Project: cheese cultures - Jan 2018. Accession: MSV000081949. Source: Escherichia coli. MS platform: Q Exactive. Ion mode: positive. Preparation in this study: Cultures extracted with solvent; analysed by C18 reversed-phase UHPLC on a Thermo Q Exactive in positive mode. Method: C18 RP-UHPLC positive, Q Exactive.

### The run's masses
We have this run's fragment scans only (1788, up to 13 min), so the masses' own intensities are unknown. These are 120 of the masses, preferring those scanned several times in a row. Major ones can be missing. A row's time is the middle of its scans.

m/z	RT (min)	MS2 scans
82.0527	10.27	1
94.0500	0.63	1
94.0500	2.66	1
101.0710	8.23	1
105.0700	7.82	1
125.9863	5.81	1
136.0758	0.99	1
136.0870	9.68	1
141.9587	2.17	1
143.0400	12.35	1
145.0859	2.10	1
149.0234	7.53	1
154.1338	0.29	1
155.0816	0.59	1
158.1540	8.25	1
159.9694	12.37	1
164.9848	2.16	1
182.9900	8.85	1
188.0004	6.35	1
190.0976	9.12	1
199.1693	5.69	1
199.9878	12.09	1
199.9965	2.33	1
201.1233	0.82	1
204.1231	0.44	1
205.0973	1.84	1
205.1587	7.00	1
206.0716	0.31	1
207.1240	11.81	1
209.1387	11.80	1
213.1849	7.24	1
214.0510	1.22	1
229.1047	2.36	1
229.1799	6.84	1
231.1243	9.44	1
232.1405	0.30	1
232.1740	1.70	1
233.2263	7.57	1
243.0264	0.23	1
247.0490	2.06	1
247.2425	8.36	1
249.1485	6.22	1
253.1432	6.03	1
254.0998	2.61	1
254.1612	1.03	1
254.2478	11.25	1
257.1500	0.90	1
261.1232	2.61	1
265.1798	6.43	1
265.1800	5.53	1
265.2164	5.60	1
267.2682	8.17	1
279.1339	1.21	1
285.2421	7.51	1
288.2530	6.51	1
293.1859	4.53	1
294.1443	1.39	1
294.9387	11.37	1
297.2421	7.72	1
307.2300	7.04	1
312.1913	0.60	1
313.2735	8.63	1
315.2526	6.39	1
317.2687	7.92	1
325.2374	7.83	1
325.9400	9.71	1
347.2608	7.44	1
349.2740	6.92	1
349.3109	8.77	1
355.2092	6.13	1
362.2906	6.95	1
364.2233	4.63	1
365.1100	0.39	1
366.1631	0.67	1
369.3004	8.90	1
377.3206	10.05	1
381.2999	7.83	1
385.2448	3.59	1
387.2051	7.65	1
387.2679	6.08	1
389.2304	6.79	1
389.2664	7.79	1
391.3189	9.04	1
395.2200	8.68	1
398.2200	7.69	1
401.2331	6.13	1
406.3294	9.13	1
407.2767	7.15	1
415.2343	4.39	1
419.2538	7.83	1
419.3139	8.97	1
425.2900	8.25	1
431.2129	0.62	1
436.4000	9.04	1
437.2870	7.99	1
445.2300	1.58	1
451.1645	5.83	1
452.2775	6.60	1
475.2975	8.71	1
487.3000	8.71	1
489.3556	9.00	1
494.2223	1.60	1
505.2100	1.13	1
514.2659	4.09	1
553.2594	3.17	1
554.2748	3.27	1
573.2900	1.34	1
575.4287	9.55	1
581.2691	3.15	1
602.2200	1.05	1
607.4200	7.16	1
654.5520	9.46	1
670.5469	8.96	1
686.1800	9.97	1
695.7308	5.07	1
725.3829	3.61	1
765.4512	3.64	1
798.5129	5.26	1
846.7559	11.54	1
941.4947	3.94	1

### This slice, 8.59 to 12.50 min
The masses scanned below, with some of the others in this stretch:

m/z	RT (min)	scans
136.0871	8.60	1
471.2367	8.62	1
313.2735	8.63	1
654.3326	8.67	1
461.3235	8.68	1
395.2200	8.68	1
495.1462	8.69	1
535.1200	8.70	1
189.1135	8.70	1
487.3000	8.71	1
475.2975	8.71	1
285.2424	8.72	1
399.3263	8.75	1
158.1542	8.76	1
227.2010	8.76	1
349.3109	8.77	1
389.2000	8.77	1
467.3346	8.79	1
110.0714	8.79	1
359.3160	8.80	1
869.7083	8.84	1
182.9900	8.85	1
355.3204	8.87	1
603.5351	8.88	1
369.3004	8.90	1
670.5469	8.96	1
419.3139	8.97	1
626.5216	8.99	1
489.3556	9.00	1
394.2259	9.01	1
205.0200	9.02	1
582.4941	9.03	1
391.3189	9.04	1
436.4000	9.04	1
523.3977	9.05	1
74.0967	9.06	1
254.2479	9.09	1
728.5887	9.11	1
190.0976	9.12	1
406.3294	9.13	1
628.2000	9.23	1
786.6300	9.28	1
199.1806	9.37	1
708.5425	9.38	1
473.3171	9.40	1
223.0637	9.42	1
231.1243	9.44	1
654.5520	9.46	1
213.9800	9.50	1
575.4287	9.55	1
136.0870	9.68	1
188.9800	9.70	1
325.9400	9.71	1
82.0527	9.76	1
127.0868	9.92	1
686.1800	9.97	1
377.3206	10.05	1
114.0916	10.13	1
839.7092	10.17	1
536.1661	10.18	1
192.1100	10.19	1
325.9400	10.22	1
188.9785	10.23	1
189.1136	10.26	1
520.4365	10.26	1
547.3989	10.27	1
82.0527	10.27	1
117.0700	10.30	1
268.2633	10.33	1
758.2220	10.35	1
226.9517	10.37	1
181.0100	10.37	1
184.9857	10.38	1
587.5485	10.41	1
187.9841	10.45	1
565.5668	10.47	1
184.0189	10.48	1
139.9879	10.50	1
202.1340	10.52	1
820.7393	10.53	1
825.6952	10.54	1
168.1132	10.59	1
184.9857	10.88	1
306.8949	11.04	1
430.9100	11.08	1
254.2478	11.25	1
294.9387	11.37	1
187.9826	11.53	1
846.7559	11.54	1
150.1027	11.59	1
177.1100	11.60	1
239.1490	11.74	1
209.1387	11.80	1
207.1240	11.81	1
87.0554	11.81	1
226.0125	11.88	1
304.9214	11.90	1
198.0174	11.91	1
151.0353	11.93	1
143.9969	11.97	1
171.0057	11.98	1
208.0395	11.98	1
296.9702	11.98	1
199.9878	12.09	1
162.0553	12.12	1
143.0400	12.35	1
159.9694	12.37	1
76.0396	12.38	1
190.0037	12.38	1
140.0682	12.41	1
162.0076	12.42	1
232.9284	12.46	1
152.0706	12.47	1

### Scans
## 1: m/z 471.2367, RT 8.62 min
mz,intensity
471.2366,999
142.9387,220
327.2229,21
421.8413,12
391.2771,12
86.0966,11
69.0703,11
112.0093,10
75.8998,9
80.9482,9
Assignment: By mass alone: 86.0966 C5H12N+, 69.0703 C5H9+. Formula: undetermined. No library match.

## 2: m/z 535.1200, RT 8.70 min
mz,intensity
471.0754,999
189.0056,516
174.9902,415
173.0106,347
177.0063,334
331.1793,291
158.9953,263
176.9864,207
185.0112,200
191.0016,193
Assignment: Formula: undetermined. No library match.

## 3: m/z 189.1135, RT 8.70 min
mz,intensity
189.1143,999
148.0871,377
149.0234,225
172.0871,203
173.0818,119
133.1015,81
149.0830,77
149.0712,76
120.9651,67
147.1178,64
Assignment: Ion formula C10H13N4+; adduct and structure open. (p = 0.99).
Fragment ions: 189.1143 C10H13N4+ (precursor); 173.0818 C9H9N4+ (loss of CH4); 172.0871 C10H10N3+ (loss of NH3); 149.0830 C7H9N4+ (loss of C3H4); 148.0871 C8H10N3+ (loss of C2H3N)

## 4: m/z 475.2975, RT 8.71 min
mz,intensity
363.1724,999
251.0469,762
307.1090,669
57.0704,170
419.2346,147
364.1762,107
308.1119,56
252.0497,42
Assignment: C28H44O4P+; most likely C28H43O4P as [M+H]+. No structure assigned. (p = 0.90).
Fragment ions: 419.2346 C24H36O4P+ (loss of C4H8); 363.1724 C20H28O4P+; 307.1090 C16H20O4P+; 251.0469 C12H12O4P+; 57.0704 C4H9+

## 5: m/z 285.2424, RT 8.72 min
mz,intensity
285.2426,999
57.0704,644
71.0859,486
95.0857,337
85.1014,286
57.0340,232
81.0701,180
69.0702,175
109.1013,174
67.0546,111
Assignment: MG 14:0, C17H34O4, [M+H-H2O]+ (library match).
Fragment ions: 285.2426 C17H33O3+ (precursor); 109.1013 C8H13+; 95.0857 C7H11+; 85.1014 C6H13+; 81.0701 C6H9+; 71.0859 C5H11+; 69.0702 C5H9+; 67.0546 C5H7+; 57.0704 C4H9+; 57.0340 C3H5O+

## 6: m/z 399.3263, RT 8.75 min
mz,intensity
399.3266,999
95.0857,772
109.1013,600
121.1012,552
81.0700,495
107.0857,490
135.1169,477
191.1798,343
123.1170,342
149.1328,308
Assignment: By mass alone: 149.1328 C11H17+, 135.1169 C10H15+, 123.1170 C9H15+, 121.1012 C9H13+, 109.1013 C8H13+, 107.0857 C8H11+, 95.0857 C7H11+, 81.0700 C6H9+. Formula: undetermined. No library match.

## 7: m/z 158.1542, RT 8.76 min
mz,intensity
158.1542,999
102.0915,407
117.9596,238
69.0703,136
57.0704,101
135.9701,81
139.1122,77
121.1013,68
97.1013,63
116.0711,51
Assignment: Ion formula C9H20NO+; adduct and structure open. (p = 0.93).
Fragment ions: 158.1542 C9H20NO+ (precursor); 102.0915 C5H12NO+ (loss of C4H8); 97.1013 C7H13+ (loss of C2H7NO); 69.0703 C5H9+ (loss of C4H11NO); 57.0704 C4H9+

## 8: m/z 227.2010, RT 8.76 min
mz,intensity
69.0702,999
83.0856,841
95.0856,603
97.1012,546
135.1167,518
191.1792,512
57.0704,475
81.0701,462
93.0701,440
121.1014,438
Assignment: C14H27O2+; most likely C14H26O2 as [M+H]+. No structure assigned. (p = 0.94).
Fragment ions: 191.1792 C14H23+ (loss of 2 H2O); 121.1014 C9H13+; 97.1012 C7H13+; 95.0856 C7H11+; 93.0701 C7H9+; 83.0856 C6H11+; 81.0701 C6H9+; 69.0702 C5H9+; 57.0704 C4H9+

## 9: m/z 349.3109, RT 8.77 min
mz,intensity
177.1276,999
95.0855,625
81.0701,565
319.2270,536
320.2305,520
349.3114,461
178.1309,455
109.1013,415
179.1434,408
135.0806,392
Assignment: Ion formula probably C23H41O2+. (p = 0.69).
Fragment ions: 349.3114 C23H41O2+ (precursor); 179.1434 C12H19O+; 177.1276 C12H17O+; 135.0806 C9H11O+; 109.1013 C8H13+; 95.0855 C7H11+; 81.0701 C6H9+

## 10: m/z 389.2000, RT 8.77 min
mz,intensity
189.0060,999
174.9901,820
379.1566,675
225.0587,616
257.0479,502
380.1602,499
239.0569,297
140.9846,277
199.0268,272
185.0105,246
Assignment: Formula: undetermined. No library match.

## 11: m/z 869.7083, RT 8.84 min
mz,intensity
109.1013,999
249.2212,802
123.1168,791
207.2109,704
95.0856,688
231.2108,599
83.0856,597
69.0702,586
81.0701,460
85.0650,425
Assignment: By mass alone: 123.1168 C9H15+, 109.1013 C8H13+, 95.0856 C7H11+, 85.0650 C5H9O+, 83.0856 C6H11+, 81.0701 C6H9+, 69.0702 C5H9+. Formula: undetermined. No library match.

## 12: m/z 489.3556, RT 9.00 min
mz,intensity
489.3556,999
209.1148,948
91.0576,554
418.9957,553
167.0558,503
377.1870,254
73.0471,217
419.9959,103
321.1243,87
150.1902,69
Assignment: Formula: undetermined. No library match.

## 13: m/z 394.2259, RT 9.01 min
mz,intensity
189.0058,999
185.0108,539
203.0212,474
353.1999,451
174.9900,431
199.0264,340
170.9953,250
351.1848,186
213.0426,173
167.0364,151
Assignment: Tentative formulas, best first: C18H36NO6S+, score 0.21. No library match.

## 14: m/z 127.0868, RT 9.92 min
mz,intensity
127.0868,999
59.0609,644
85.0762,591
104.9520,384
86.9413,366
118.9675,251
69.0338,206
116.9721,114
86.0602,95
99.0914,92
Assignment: C6H11N2O+; most likely C6H10N2O as [M+H]+. No structure assigned. (p = 0.89).
Ranked candidates for C6H10N2O [M+H]+: 2,4-dimethyl-4,5-dihydro-1H-pyrimidin-6-one, CC1=NC(C)CC(=O)N1, p=0.45; 2-methyl-1,4,5,6-tetrahydro-1,3-diazepin-7-one, CC1=NCCCC(=O)N1, p=0.06; something else, p=0.49
Fragment ions: 127.0868 C6H11N2O+ (precursor); 99.0914 C5H11N2+ (loss of CO); 86.0602 C4H8NO+ (loss of C2H3N); 85.0762 C4H9N2+ (loss of C2H2O); 69.0338 C4H5O+ (loss of C2H6N2); 59.0609 C2H7N2+ (loss of C4H4O)

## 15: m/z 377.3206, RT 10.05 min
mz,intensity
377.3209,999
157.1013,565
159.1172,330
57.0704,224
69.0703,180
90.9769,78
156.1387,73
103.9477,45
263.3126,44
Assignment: Ion formula probably C28H41+. (p = 0.79).
Ranked candidates for C28H44O2 [M+H-2H2O]+: CC(C)C(C)C=CC(C)C1CCC2C3=CC=C4CC(O)C(O)CC4(C)C3CCC21C, p=0.05; CC1=C(C=CC2=CCCC3(C)C2CCC3C(C)C=CC(C)C(C)C)CC(O)CC1O, p=0.05; something else, p=0.90
Fragment ions: 377.3209 C28H41+ (precursor); 159.1172 C12H15+; 157.1013 C12H13+; 69.0703 C5H9+; 57.0704 C4H9+

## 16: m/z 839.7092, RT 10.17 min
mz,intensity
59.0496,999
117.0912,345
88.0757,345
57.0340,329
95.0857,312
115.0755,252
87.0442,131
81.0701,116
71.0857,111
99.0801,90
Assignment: Ion formula probably C52H96NaO6+. The call may need more than this one scan. (p = 0.51).
Fragment ions: 117.0912 C6H13O2+; 115.0755 C6H11O2+; 99.0801 C6H11O+; 95.0857 C7H11+; 87.0442 C4H7O2+; 81.0701 C6H9+; 71.0857 C5H11+; 59.0496 C3H7O+; 57.0340 C3H5O+

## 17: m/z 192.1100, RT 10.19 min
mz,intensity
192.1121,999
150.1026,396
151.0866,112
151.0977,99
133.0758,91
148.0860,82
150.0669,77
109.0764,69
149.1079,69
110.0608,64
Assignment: By mass alone: 150.1026 C8H12N3+, 110.0608 C6H8NO+, 109.0764 C6H9N2+. Formula: undetermined. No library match.

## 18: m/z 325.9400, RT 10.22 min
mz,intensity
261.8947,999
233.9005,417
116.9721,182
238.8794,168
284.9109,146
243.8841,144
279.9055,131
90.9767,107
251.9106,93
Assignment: Reads as inorganic or metal-containing ion. (p = 0.80)

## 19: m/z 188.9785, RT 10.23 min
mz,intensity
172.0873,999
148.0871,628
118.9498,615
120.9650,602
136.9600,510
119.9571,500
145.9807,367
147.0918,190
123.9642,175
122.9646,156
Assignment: Reads as inorganic or metal-containing ion. (p = 0.80)

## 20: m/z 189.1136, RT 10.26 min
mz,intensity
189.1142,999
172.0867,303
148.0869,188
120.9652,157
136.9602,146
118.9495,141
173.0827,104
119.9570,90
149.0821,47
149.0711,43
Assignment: Ion formula C10H13N4+; adduct and structure open.

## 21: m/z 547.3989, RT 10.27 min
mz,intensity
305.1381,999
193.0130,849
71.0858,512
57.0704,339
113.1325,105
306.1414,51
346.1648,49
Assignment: C33H55O6+; most likely C33H54O6 as [M+H]+. No structure assigned. (p = 1.00).
Fragment ions: 305.1381 C17H21O5+; 193.0130 C9H5O5+; 113.1325 C8H17+; 71.0858 C5H11+; 57.0704 C4H9+

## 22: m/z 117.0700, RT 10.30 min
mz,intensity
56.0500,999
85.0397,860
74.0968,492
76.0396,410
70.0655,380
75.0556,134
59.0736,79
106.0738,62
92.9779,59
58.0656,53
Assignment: Formula: undetermined. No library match.

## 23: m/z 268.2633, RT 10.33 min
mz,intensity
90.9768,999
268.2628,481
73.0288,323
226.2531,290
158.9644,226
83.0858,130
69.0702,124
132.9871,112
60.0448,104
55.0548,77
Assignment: Ion formula probably C17H34NO+. This scan alone may not settle the call. Much of the strong signal is not assigned to this ion.

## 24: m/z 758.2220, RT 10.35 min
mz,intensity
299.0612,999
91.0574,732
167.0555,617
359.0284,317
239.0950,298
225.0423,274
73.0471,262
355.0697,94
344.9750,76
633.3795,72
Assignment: Reads as siloxane background ion. (p = 0.95)

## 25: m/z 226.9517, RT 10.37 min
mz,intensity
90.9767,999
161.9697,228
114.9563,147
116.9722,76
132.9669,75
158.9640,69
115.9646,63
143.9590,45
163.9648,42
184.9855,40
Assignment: Reads as salt cluster ion. (p = 0.80)

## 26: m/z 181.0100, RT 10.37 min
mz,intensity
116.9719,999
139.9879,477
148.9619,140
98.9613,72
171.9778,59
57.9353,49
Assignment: Reads as inorganic or metal-containing ion. (p = 0.80)

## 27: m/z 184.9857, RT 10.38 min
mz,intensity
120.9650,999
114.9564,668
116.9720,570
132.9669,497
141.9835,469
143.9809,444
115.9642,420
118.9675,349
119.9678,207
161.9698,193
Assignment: Reads as inorganic or metal-containing ion. (p = 0.80)

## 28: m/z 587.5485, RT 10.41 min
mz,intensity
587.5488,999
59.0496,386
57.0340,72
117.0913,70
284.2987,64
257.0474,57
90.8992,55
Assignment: Tentatively N-[2-(hexadecanoylamino)ethyl]octadecanamide, CCCCCCCCCCCCCCCCCC(=O)NCCNC(=O)CCCCCCCCCCCCCCC or a related isomer (C36H72N2O2, [M+Na]+). This ion alone may not settle the call. (p = 0.69).
Fragment ions: 587.5488 C36H72N2NaO2+ (precursor); 117.0913 C6H13O2+; 59.0496 C3H7O+; 57.0340 C3H5O+

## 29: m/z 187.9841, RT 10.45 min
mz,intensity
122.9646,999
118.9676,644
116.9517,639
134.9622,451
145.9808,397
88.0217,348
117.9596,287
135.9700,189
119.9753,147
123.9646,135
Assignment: Reads as inorganic or metal-containing ion. (p = 0.80)

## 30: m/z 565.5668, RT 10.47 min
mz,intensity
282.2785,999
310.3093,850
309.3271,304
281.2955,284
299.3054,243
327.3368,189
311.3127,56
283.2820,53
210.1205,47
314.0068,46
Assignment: Appears at about the same time as scan 28, and together they fit one molecule, C36H72N2O2, as [M+Na]+ there and [M+H]+ here. Likely N-[2-(hexadecanoylamino)ethyl]octadecanamide, CCCCCCCCCCCCCCCCCC(=O)NCCNC(=O)CCCCCCCCCCCCCCC or a close isomer (C36H72N2O2, [M+H]+). (p = 0.73). Likely class: Fatty Acyls.
Fragment ions: 327.3368 C20H43N2O+; 310.3093 C20H40NO+; 309.3271 C20H41N2+; 299.3054 C18H39N2O+; 282.2785 C18H36NO+; 281.2955 C18H37N2+

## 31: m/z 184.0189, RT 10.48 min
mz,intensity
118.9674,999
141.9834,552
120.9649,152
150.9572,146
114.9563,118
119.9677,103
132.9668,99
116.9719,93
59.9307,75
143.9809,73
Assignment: Reads as inorganic or metal-containing ion. (p = 0.80)

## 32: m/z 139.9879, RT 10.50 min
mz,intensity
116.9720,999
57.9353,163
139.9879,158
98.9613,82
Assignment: Probably not a sample metabolite as such: nickel adduct ion, NiC4H6N2+. (p = 0.60)

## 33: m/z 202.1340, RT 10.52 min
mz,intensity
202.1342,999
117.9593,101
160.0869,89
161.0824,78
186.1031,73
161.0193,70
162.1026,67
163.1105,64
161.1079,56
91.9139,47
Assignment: Ion formula C12H16N3+; adduct and structure open. This scan alone may not settle the call.

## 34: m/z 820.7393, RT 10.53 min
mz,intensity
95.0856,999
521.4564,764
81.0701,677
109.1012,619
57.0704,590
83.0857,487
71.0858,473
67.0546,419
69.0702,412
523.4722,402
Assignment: Level 3: TG 48:2 | C51H94O6 | [M+NH4]+.
Fragment ions: 523.4722 C33H63O4+; 521.4564 C33H61O4+; 109.1012 C8H13+; 95.0856 C7H11+; 83.0857 C6H11+; 81.0701 C6H9+; 71.0858 C5H11+; 69.0702 C5H9+; 67.0546 C5H7+; 57.0704 C4H9+

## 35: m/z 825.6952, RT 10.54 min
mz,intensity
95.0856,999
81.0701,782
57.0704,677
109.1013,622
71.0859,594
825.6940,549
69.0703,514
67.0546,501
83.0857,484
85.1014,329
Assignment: Appears at about the same time as scan 34, and together they fit one molecule, C51H94O6, as [M+NH4]+ there and [M+Na]+ here. That would make the ion C51H94NaO6+.
Fragment ions: 825.6940 C51H94NaO6+ (precursor); 109.1013 C8H13+; 95.0856 C7H11+; 85.1014 C6H13+; 83.0857 C6H11+; 81.0701 C6H9+; 71.0859 C5H11+; 69.0703 C5H9+; 67.0546 C5H7+; 57.0704 C4H9+

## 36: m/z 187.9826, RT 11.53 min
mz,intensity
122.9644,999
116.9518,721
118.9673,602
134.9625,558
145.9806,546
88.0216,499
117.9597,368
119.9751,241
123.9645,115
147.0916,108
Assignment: Reads as inorganic or metal-containing ion. (p = 0.80)

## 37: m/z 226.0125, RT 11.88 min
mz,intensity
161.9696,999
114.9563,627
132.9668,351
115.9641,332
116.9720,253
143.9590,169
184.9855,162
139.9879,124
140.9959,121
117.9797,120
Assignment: Reads as inorganic or metal-containing ion. (p = 0.80)

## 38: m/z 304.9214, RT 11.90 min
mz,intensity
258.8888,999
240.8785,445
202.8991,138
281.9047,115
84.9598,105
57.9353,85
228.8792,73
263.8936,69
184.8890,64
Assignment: Reads as inorganic or metal-containing ion. (p = 0.80)

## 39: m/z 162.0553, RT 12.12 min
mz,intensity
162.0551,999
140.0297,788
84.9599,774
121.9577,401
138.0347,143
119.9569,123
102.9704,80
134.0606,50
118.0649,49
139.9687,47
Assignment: By mass alone: 118.0649 C8H8N+. Formula: undetermined. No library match.

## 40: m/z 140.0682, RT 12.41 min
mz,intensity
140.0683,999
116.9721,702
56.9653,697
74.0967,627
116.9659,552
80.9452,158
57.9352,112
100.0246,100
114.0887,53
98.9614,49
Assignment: Formula: undetermined. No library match.

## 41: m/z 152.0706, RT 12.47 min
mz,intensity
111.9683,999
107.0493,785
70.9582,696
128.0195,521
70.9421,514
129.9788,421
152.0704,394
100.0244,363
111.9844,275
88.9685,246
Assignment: Ion formula C8H10NO2+; adduct and structure open. Much of the strong signal is not assigned to this ion.

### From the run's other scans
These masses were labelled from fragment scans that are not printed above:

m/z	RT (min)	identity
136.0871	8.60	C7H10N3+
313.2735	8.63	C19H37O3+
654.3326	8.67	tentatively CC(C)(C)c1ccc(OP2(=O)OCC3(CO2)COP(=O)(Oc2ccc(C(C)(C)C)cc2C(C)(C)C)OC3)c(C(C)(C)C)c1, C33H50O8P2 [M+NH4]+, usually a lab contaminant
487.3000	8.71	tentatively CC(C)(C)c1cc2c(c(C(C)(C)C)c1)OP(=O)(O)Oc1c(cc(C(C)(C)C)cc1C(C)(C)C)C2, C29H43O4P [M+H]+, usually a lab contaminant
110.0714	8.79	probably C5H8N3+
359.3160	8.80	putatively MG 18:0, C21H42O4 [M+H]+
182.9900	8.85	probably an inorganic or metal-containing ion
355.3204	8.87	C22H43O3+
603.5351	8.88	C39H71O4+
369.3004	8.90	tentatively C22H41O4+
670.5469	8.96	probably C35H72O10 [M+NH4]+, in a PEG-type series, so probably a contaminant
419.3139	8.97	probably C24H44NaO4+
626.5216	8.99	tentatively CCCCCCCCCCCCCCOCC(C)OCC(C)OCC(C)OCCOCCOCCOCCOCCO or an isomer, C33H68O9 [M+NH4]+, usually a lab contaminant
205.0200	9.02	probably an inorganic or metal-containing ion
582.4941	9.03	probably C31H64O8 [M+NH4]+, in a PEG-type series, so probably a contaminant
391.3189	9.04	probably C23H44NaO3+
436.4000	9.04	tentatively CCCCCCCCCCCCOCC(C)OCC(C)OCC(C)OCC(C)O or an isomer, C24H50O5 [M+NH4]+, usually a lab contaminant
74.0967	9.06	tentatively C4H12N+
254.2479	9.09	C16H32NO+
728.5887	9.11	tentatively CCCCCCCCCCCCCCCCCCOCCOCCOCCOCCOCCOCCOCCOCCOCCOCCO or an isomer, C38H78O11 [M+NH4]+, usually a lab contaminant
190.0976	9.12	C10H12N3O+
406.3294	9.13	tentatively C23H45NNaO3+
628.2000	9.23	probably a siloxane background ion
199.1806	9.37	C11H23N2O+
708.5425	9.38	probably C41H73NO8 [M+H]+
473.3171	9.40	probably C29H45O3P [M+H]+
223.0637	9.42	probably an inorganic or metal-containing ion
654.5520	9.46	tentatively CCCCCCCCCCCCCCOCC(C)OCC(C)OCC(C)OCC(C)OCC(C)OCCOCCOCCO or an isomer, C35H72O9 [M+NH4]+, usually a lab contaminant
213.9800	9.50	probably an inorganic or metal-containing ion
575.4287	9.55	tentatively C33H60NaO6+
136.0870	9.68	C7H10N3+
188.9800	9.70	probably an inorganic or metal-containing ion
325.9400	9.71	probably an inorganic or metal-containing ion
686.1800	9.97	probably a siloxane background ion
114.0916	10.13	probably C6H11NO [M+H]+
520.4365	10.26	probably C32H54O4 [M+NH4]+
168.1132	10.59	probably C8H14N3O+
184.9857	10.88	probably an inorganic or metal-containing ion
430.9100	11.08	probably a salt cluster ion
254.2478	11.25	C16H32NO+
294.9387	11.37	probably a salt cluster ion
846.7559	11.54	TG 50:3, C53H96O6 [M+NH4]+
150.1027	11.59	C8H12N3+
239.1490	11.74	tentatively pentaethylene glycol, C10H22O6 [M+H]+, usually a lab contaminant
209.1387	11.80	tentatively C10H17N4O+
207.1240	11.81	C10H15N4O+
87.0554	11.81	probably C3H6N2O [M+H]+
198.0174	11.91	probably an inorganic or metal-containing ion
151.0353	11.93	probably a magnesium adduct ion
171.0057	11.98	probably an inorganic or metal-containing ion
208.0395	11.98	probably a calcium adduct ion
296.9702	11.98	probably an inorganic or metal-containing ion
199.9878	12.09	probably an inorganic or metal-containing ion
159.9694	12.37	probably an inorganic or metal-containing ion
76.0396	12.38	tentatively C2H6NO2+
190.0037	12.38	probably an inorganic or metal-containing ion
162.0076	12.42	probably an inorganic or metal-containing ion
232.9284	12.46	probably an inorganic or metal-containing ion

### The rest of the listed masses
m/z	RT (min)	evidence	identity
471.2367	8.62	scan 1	unknown
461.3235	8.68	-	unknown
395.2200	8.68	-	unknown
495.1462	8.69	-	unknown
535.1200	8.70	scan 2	unknown
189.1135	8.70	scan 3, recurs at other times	C10H13N4+ (perhaps background, or a peak's tail)
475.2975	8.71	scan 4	probably C28H43O4P [M+H]+
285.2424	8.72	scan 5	putatively MG 14:0, C17H34O4 [M+H-H2O]+
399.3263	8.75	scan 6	unknown
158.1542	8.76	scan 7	C9H20NO+
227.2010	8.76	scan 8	probably C14H26O2 [M+H]+
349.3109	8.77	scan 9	tentatively C23H41O2+
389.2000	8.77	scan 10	unknown
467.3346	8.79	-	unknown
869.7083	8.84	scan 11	unknown
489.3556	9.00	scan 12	unknown
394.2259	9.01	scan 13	unknown
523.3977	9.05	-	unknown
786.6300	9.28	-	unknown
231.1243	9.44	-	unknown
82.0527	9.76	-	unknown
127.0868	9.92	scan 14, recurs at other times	probably C6H10N2O [M+H]+ (perhaps background, or a peak's tail)
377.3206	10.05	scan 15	tentatively C28H41+
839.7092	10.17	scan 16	tentatively C52H96NaO6+
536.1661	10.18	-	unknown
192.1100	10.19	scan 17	unknown
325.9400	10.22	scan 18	probably an inorganic or metal-containing ion
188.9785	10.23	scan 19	probably an inorganic or metal-containing ion
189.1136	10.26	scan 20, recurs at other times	probably C10H13N4+ (perhaps background, or a peak's tail)
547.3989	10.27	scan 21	probably C33H54O6 [M+H]+
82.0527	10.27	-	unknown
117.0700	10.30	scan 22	unknown
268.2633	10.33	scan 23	tentatively C17H34NO+ (the spectrum may be mixed)
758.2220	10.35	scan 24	probably a siloxane background ion
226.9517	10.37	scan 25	probably a salt cluster ion
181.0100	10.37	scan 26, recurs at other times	probably an inorganic or metal-containing ion (perhaps background, or a peak's tail)
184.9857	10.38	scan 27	probably an inorganic or metal-containing ion
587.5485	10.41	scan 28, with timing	probably [M+Na]+ of the molecule that gives 565.5668 (likely N-[2-(hexadecanoylamino)ethyl]octadecanamide or an isomer), usually a lab contaminant
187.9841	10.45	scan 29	probably an inorganic or metal-containing ion
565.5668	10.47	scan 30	likely N-[2-(hexadecanoylamino)ethyl]octadecanamide or an isomer, C36H72N2O2 [M+H]+, usually a lab contaminant
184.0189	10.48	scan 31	probably an inorganic or metal-containing ion
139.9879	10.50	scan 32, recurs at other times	probably a nickel adduct ion (perhaps background, or a peak's tail)
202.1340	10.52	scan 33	probably C12H16N3+
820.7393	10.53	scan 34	TG 48:2, C51H94O6 [M+NH4]+
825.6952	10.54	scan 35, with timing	probably [M+Na]+ of the molecule that gives 820.7393 (TG 48:2)
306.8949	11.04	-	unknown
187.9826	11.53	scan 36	probably an inorganic or metal-containing ion
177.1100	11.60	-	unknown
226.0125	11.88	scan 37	probably an inorganic or metal-containing ion
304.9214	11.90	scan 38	probably an inorganic or metal-containing ion
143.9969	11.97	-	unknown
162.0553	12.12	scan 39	unknown
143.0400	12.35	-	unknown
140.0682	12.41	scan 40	unknown
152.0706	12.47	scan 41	probably C8H10NO2+ (the spectrum may be mixed)

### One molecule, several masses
- At 10.47 min, 2 masses probably come from one molecule, likely N-[2-(hexadecanoylamino)ethyl]octadecanamide or an isomer (C36H72N2O2), usually a lab contaminant: 565.5668 [M+H]+ and 587.5485 [M+Na]+.
- At 10.53 min, 2 masses probably come from one molecule, TG 48:2 (C51H94O6): 820.7393 [M+NH4]+ and 825.6952 [M+Na]+.